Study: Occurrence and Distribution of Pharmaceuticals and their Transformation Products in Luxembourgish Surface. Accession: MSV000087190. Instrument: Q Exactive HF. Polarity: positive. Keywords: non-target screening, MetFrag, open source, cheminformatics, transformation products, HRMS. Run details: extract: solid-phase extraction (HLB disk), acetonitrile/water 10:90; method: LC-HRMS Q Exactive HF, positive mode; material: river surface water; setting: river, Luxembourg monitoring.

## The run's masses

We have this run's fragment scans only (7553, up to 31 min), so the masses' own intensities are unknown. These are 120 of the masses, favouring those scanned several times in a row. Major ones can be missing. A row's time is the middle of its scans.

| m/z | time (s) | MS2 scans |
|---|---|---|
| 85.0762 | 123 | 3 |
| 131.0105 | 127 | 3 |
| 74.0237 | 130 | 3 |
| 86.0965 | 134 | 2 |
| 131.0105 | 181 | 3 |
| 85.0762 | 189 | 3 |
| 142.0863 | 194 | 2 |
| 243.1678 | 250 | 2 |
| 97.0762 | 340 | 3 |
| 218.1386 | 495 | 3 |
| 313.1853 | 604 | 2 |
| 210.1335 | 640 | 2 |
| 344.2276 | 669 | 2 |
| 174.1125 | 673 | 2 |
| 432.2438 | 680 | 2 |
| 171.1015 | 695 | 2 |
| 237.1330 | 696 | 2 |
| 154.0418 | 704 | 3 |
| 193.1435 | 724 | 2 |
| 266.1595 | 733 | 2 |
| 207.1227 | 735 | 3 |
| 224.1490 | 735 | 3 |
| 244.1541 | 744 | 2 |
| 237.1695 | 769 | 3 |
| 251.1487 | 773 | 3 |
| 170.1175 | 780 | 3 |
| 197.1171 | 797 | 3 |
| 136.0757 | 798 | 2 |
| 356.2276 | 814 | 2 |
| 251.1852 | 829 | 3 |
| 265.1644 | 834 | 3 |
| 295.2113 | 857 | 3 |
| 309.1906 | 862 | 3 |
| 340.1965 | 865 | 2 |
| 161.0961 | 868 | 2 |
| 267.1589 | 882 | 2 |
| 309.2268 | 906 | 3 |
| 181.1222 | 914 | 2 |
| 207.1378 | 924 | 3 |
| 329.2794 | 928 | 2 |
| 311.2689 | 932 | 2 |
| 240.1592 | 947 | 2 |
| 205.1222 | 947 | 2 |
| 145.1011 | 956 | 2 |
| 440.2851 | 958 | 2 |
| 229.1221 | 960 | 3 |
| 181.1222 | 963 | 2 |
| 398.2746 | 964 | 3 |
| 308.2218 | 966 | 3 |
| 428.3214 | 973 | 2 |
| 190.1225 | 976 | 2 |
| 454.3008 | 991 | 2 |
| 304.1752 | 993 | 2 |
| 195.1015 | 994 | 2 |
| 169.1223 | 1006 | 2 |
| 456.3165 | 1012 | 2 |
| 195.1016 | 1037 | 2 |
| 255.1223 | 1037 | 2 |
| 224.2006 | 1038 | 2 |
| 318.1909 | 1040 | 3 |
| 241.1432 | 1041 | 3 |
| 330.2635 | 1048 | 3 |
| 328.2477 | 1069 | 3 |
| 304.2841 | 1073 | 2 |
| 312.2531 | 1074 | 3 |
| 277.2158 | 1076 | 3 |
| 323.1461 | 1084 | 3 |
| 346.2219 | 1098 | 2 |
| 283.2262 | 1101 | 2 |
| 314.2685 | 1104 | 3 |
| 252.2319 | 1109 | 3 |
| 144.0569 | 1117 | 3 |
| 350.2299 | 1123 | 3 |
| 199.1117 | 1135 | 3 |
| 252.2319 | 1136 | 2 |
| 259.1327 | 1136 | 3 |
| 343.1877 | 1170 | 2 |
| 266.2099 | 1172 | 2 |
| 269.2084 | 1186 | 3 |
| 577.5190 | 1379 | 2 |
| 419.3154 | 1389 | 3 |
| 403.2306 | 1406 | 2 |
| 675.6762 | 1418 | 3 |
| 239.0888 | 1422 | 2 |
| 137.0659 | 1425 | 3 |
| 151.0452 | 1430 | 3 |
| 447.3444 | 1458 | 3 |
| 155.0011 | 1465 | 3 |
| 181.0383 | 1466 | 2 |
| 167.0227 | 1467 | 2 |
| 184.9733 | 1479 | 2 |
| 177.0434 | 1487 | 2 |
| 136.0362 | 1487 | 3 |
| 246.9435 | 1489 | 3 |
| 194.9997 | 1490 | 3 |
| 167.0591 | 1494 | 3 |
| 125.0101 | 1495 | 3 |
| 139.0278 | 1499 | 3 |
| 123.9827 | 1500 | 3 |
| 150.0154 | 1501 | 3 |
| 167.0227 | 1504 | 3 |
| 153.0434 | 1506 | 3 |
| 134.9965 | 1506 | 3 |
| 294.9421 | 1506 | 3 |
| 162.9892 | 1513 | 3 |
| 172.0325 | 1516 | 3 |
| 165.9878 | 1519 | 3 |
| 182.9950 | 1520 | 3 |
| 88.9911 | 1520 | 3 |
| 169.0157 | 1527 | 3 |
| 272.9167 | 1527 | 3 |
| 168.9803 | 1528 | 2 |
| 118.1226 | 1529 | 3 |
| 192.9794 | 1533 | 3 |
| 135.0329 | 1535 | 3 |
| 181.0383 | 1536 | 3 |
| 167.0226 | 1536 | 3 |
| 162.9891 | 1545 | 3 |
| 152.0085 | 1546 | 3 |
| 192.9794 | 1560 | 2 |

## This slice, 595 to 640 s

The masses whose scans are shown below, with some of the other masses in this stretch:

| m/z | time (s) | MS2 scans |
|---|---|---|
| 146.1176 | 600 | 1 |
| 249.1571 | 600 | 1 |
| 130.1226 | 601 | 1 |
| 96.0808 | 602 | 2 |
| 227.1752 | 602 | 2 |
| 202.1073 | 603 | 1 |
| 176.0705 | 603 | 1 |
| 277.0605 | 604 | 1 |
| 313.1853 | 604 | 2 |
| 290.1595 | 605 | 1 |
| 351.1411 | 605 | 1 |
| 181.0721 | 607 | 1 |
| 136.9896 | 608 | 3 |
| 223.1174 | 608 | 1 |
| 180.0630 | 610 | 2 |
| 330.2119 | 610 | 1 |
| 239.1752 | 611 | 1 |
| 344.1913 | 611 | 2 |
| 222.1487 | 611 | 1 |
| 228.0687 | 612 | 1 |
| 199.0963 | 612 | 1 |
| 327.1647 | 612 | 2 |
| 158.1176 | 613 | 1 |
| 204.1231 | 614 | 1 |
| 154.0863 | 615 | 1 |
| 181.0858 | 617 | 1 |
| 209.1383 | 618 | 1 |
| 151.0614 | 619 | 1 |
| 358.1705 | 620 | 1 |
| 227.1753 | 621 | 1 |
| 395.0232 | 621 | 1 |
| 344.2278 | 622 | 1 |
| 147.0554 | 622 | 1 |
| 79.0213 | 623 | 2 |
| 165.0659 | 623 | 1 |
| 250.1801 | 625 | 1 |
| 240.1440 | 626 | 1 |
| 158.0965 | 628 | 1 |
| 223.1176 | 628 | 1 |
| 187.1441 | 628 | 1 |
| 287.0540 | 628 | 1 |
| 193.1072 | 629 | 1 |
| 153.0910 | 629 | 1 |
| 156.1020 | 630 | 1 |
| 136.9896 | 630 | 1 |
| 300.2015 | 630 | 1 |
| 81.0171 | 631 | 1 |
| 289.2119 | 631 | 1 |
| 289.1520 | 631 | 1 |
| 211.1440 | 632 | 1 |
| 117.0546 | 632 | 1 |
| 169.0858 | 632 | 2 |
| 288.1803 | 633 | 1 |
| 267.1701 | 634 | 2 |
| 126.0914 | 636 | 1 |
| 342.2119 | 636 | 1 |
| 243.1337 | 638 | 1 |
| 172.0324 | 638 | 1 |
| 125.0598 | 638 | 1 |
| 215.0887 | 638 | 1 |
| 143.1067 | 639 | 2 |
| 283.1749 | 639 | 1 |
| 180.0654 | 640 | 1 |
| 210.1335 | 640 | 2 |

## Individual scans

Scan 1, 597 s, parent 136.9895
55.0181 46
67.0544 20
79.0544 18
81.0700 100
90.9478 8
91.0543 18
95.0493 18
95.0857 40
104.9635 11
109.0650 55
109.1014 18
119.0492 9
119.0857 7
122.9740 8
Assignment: Reads as iron adduct ion (FeC2H9O3+). This scan alone may not settle the call.

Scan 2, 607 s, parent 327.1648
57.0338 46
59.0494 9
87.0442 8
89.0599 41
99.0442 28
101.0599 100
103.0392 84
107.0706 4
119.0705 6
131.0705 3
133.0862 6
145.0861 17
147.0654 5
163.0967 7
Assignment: C13H27O9+; most likely C13H26O9 as [M+H]+. No structure assigned.
Assigned peaks: 57.0338 C3H5O+; 59.0494 C3H7O+; 87.0442 C4H7O2+; 89.0599 C4H9O2+; 99.0442 C5H7O2+; 101.0599 C5H9O2+; 103.0392 C4H7O3+; 119.0705 C5H11O3+; 133.0862 C6H13O3+; 145.0861 C7H13O3+; 147.0654 C6H11O4+; 163.0967 C7H15O4+

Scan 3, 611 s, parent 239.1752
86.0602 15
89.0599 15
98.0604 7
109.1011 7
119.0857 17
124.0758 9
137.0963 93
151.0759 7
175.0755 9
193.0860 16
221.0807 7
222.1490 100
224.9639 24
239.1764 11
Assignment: Composition C13H23N2O2+; not identified further.
Assigned peaks: 86.0602 C4H8NO+; 98.0604 C5H8NO+; 109.1011 C8H13+; 119.0857 C9H11+; 124.0758 C7H10NO+; 137.0963 C9H13O+; 151.0759 C9H11O2+; 222.1490 C13H20NO2+; 239.1764 C13H23N2O2+ precursor

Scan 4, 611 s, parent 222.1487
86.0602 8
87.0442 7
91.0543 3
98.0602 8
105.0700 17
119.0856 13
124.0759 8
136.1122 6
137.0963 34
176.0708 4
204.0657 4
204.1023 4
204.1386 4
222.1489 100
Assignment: Composition C13H20NO2+; not identified further.
Assigned peaks: 86.0602 C4H8NO+; 87.0442 C4H7O2+; 91.0543 C7H7+; 98.0602 C5H8NO+; 105.0700 C8H9+; 119.0856 C9H11+; 124.0759 C7H10NO+; 136.1122 C9H14N+; 137.0963 C9H13O+; 204.1386 C13H18NO+; 222.1489 C13H20NO2+ precursor

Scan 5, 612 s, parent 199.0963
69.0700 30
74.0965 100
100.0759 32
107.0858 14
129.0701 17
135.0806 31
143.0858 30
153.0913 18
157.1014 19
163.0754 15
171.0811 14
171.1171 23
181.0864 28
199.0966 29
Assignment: C10H15O4+; most likely C10H14O4 as [M+H]+. No structure assigned.

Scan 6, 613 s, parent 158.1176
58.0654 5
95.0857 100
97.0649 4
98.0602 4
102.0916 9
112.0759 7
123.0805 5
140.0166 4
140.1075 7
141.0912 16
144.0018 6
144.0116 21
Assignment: Composition C8H16NO2+; not identified further.
Assigned peaks: 95.0857 C7H11+; 97.0649 C6H9O+; 123.0805 C8H11O+; 141.0912 C8H13O2+

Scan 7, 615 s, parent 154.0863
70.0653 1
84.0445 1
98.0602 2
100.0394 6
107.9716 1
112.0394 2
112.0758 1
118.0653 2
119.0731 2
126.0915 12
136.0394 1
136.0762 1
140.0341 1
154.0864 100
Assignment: Composition C8H12NO2+; not identified further.
Assigned peaks: 70.0653 C4H8N+; 84.0445 C4H6NO+; 98.0602 C5H8NO+; 100.0394 C4H6NO2+; 112.0394 C5H6NO2+; 112.0758 C6H10NO+; 118.0653 C8H8N+; 119.0731 C8H9N+•; 126.0915 C7H12NO+; 136.0762 C8H10NO+; 154.0864 C8H12NO2+ precursor

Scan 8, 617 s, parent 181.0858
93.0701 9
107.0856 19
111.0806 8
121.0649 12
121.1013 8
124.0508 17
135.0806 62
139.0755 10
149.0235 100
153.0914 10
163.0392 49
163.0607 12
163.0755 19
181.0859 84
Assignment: Elutes with scan 5, and the two masses fit one molecule, C10H14O4, as [M+H]+ there and [M+H-H2O]+ here. So this ion is probably C10H13O3+.

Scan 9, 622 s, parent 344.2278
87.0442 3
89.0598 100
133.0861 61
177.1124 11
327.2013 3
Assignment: heptaethylene glycol, OCCOCCOCCOCCOCCOCCOCCO or a close isomer (C14H30O8, [M+NH4]+).
Assigned peaks: 89.0598 C4H9O2+; 133.0861 C6H13O3+; 177.1124 C8H17O4+
Chance of each structure for C14H30O8 [M+NH4]+: heptaethylene glycol, OCCOCCOCCOCCOCCOCCOCCO (0.48); not listed (0.52)

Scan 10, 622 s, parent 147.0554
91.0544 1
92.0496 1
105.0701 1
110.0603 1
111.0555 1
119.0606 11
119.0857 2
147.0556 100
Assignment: C8H7N2O+; most likely C8H6N2O as [M+H]+. No structure assigned.
Assigned peaks: 91.0544 C7H7+; 92.0496 C6H6N+; 119.0606 C7H7N2+; 147.0556 C8H7N2O+ precursor
Chance of each structure for C8H6N2O [M+H]+: quinoxalin-2-ol, Oc1cnc2ccccc2n1 (0.14); 1H-benzimidazole-2-carbaldehyde, O=Cc1nc2ccccc2[nH]1 (0.04); 1H-Pyrrolo[2,3-b]pyridine-3-carbaldehyde, O=Cc1c[nH]c2ncccc12 (0.04); not listed (0.78)

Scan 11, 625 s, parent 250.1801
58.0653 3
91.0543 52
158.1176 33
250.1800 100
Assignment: C15H24NO2+; most likely C15H24NO2 as [M]+. No structure assigned.
Assigned peaks: 58.0653 C3H8N+; 91.0543 C7H7+; 158.1176 C8H16NO2+; 250.1800 C15H24NO2+ precursor
Chance of each structure for C15H24NO2 [M]+: C[N+](C)(CCCCCC(=O)O)Cc1ccccc1 (in silico) (0.23); not listed (0.77)

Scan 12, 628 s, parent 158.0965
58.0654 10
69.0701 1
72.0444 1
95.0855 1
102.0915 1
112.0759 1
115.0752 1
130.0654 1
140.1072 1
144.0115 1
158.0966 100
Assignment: Composition C11H12N+; not identified further.
Assigned peaks: 58.0654 C3H8N+; 69.0701 C5H9+; 130.0654 C9H8N+; 158.0966 C11H12N+ precursor

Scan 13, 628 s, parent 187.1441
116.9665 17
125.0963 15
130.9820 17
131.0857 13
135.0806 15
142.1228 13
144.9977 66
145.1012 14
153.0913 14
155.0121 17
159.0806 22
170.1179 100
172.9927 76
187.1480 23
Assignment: C9H19N2O2+; most likely C9H18N2O2 as [M+H]+. No structure assigned.

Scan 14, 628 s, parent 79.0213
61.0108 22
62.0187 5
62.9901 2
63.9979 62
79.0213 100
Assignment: C2H6OS, seen as [M+H]+; assigned to Dimethyl sulfoxide, C[S+](C)[O-].
Assigned peaks: 61.0108 C2H5S+; 79.0213 C2H7OS+ precursor
Chance of each structure for C2H6OS [M+H]+: Dimethyl sulfoxide, C[S+](C)[O-] (0.90); not listed (0.10)

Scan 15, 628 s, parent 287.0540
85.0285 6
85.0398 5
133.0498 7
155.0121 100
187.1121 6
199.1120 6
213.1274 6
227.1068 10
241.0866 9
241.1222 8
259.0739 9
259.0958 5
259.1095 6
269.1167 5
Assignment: C10H12ClN4O4+; most likely C10H11ClN4O4 as [M+H]+. No structure assigned.
Assigned peaks: 85.0285 C4H5O2+; 85.0398 C3H5N2O+; 133.0498 C5H9O4+; 155.0121 C5H4ClN4+
Chance of each structure for C10H11ClN4O4 [M+H]+: 6-Chloropurine riboside, OCC1OC(n2cnc3c(Cl)ncnc32)C(O)C1O (0.14); not listed (0.86)

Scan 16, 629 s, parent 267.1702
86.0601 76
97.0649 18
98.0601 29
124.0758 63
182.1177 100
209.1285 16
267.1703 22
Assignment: C14H23N2O3+; most likely C14H22N2O3 as [M+H]+. No structure assigned.
Assigned peaks: 86.0601 C4H8NO+; 97.0649 C6H9O+; 98.0601 C5H8NO+; 124.0758 C7H10NO+; 182.1177 C10H16NO2+; 209.1285 C11H17N2O2+; 267.1703 C14H23N2O3+ precursor

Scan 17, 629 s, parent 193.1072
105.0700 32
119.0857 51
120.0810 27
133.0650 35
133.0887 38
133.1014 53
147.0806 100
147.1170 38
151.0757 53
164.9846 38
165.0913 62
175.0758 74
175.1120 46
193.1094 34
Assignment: Low-mass fragments fit 120.0810 C8H10N+. Commonly read as 120.0810 (phenylalanine immonium), though other structures fit.

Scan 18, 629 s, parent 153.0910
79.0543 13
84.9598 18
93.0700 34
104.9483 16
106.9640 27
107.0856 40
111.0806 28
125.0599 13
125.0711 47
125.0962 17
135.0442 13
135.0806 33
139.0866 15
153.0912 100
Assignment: Composition C9H13O2+; not identified further. Possibly formed in the source.
Assigned peaks: 79.0543 C6H7+; 93.0700 C7H9+; 107.0856 C8H11+; 111.0806 C7H11O+; 125.0599 C7H9O2+; 125.0962 C8H13O+; 135.0806 C9H11O+; 153.0912 C9H13O2+ precursor

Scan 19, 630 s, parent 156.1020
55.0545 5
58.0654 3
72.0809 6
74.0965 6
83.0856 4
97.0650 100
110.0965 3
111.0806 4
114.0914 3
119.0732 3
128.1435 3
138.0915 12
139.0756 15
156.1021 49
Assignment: [M+H]+ of C8H13NO2; best candidate, uncertain: Bemegride, CCC1(C)CC(=O)NC(=O)C1.
Assigned peaks: 55.0545 C4H7+; 72.0809 C4H10N+; 74.0965 C4H12N+; 83.0856 C6H11+; 97.0650 C6H9O+; 111.0806 C7H11O+; 138.0915 C8H12NO+; 139.0756 C8H11O2+; 156.1021 C8H14NO2+ precursor
Chance of each structure for C8H13NO2 [M+H]+: Bemegride, CCC1(C)CC(=O)NC(=O)C1 (0.59); 4-propan-2-ylpiperidine-2,6-dione, CC(C)C1CC(=O)NC(=O)C1 (0.07); 3-ethyl-4-methylpiperidine-2,6-dione, CCC1C(=O)NC(=O)CC1C (0.04); 4,4-dimethylazepane-2,7-dione, CC1(C)CCC(=O)NC(=O)C1 (0.03); not listed (0.27)

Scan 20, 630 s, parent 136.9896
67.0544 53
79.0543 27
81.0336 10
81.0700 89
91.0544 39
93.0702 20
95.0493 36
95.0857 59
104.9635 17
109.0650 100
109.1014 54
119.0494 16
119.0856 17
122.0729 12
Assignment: Precursor loses CH4O to 104.9635.

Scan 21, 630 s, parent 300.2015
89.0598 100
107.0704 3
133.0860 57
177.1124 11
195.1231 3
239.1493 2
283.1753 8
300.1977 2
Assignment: Likely Hexaethylene glycol, OCCOCCOCCOCCOCCOCCO (C12H26O7, [M+NH4]+). Class: Organooxygen compounds.
Assigned peaks: 89.0598 C4H9O2+ from *CCOCCO; 133.0860 C6H13O3+ from *CCOCCOCCO; 283.1753 C12H27O7+
Chance of each structure for C12H26O7 [M+NH4]+: Hexaethylene glycol, OCCOCCOCCOCCOCCOCCO (0.80); not listed (0.20)

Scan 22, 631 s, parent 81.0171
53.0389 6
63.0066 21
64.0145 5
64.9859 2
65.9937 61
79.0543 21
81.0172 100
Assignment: Precursor loses H2O to 63.0066.

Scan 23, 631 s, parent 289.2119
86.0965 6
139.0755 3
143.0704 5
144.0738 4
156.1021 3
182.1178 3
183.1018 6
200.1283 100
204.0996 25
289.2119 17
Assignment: Candidate ion formulas, none certain: C14H29N2O4+ 0.30. Low-mass fragments fit 86.0965 C5H12N+.

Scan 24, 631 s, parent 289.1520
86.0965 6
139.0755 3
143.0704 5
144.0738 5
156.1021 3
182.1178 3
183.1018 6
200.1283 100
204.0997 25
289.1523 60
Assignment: Elutes with scan 16, and the two masses fit one molecule, C14H22N2O3, as [M+H]+ there and [M+Na]+ here. The ion is then C14H22N2NaO3+.
Assigned peaks: 86.0965 C5H12N+; 143.0704 C7H11O3+; 183.1018 C10H15O3+; 200.1283 C10H18NO3+; 204.0997 C10H15NNaO2+; 289.1523 C14H22N2NaO3+ precursor

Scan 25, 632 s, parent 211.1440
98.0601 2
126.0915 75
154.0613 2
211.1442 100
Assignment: C11H19N2O2+; most likely C11H18N2O2 as [M+H]+. No structure assigned.
Assigned peaks: 126.0915 C7H12NO+; 211.1442 C11H19N2O2+ precursor

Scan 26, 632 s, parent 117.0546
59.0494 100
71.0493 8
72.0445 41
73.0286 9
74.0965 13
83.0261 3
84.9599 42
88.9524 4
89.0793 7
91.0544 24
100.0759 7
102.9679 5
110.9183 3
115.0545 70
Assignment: C5H9O3+; most likely C5H8O3 as [M+H]+. No structure assigned.

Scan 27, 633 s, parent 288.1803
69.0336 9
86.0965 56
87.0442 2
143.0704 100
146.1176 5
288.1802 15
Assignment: C14H26NO5+; most likely C14H25NO5 as [M+H]+. No structure assigned.
Assigned peaks: 69.0336 C4H5O+; 86.0965 C5H12N+; 143.0704 C7H11O3+; 146.1176 C7H16NO2+; 288.1802 C14H26NO5+ precursor

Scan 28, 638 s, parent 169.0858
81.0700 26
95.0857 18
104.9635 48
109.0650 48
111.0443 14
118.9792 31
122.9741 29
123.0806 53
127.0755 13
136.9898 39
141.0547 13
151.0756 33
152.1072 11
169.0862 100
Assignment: C9H13O3+; most likely C9H12O3 as [M+H]+. No structure assigned.
Assigned peaks: 81.0700 C6H9+; 95.0857 C7H11+; 109.0650 C7H9O+; 111.0443 C6H7O2+; 123.0806 C8H11O+; 127.0755 C7H11O2+; 141.0547 C7H9O3+; 151.0756 C9H11O2+; 169.0862 C9H13O3+ precursor
Chance of each structure for C9H12O3 [M+H]+: Epoxyoxophorone, CC1(C)CC(=O)C2OC2(C)C1=O (0.10); not listed (0.90)

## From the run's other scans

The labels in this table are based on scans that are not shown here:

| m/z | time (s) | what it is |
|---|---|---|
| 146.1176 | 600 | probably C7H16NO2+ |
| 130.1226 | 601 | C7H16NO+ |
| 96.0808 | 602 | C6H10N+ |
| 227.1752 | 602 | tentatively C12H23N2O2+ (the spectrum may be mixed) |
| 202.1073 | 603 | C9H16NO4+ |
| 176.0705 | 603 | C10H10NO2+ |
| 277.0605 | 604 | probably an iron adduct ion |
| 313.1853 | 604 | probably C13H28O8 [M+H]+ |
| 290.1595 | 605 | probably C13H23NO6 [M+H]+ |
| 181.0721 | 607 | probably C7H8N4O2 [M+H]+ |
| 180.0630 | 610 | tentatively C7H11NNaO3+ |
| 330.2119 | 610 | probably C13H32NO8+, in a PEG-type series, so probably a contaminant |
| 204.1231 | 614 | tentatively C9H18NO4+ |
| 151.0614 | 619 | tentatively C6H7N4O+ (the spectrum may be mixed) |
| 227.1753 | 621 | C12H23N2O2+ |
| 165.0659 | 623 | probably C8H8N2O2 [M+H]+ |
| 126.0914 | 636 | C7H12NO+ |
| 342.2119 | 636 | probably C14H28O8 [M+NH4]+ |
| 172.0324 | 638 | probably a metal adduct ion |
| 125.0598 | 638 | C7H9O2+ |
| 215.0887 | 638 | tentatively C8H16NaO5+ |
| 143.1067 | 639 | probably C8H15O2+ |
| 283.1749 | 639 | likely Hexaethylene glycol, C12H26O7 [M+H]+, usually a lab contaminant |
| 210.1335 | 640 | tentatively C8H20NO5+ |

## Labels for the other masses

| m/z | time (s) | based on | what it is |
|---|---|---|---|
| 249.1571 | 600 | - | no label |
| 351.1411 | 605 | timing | probably [M+K]+ of the molecule that gives 313.1853 (C13H28O8) |
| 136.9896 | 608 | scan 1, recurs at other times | probably an iron adduct ion (perhaps background, or a peak's tail) |
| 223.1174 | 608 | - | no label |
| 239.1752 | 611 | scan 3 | C13H23N2O2+ |
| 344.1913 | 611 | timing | probably [M+NH4]+ of the molecule that gives 327.1647 (C13H26O9) |
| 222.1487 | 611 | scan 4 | C13H20NO2+ |
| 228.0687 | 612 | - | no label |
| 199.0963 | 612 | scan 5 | probably C10H14O4 [M+H]+ |
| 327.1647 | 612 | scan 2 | probably C13H26O9 [M+H]+ |
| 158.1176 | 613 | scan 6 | C8H16NO2+ |
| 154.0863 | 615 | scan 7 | C8H12NO2+ |
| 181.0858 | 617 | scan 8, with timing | probably [M+H-H2O]+ of the molecule that gives 199.0963 (C10H14O4) |
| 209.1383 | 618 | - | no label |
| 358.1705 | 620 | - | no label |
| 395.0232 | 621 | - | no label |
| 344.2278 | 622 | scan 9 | heptaethylene glycol or an isomer, C14H30O8 [M+NH4]+, usually a lab contaminant |
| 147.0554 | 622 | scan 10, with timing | probably [M+H-H2O]+ of the molecule that gives 165.0659 (C8H8N2O2) |
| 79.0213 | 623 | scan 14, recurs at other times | Dimethyl sulfoxide, C2H6OS [M+H]+, usually a lab contaminant (perhaps background, or a peak's tail) |
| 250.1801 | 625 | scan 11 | probably C15H24NO2 [M]+ |
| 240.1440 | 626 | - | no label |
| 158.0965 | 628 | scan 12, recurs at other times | C11H12N+ (perhaps background, or a peak's tail) |
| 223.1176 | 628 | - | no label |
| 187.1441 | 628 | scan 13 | probably C9H18N2O2 [M+H]+ |
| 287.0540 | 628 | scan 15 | probably C10H11ClN4O4 [M+H]+ |
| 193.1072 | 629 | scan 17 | no label |
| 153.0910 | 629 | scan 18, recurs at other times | C9H13O2+ (perhaps background, or a peak's tail) |
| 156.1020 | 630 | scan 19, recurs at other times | tentatively Bemegride, C8H13NO2 [M+H]+ (perhaps background, or a peak's tail) |
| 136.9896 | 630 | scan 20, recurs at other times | no label (perhaps background, or a peak's tail) |
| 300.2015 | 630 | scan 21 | likely Hexaethylene glycol, C12H26O7 [M+NH4]+, usually a lab contaminant |
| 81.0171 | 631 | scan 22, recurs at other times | no label (perhaps background, or a peak's tail) |
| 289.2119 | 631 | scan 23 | no label |
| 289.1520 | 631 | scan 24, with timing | probably [M+Na]+ of the molecule that gives 267.1701 (C14H22N2O3) |
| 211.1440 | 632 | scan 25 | probably C11H18N2O2 [M+H]+ |
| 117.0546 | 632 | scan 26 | probably C5H8O3 [M+H]+ |
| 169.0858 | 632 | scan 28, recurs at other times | probably C9H12O3 [M+H]+ (perhaps background, or a peak's tail) |
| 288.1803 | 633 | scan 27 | probably C14H25NO5 [M+H]+ |
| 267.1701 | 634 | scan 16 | probably C14H22N2O3 [M+H]+ |
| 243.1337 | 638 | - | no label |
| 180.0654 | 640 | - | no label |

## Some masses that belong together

- At 604 s, 2 masses probably come from one molecule, C13H28O8: 313.1853 [M+H]+ and 351.1411 [M+K]+.
- At 612 s, 2 masses probably come from one molecule, C10H14O4: 199.0963 [M+H]+ and 181.0858 [M+H-H2O]+.
- At 612 s, 2 masses probably come from one molecule, C13H26O9: 327.1647 [M+H]+ and 344.1913 [M+NH4]+.
- At 623 s, 2 masses probably come from one molecule, C8H8N2O2: 165.0659 [M+H]+ and 147.0554 [M+H-H2O]+.
- At 634 s, 2 masses probably come from one molecule, C14H22N2O3: 267.1701 [M+H]+ and 289.1520 [M+Na]+.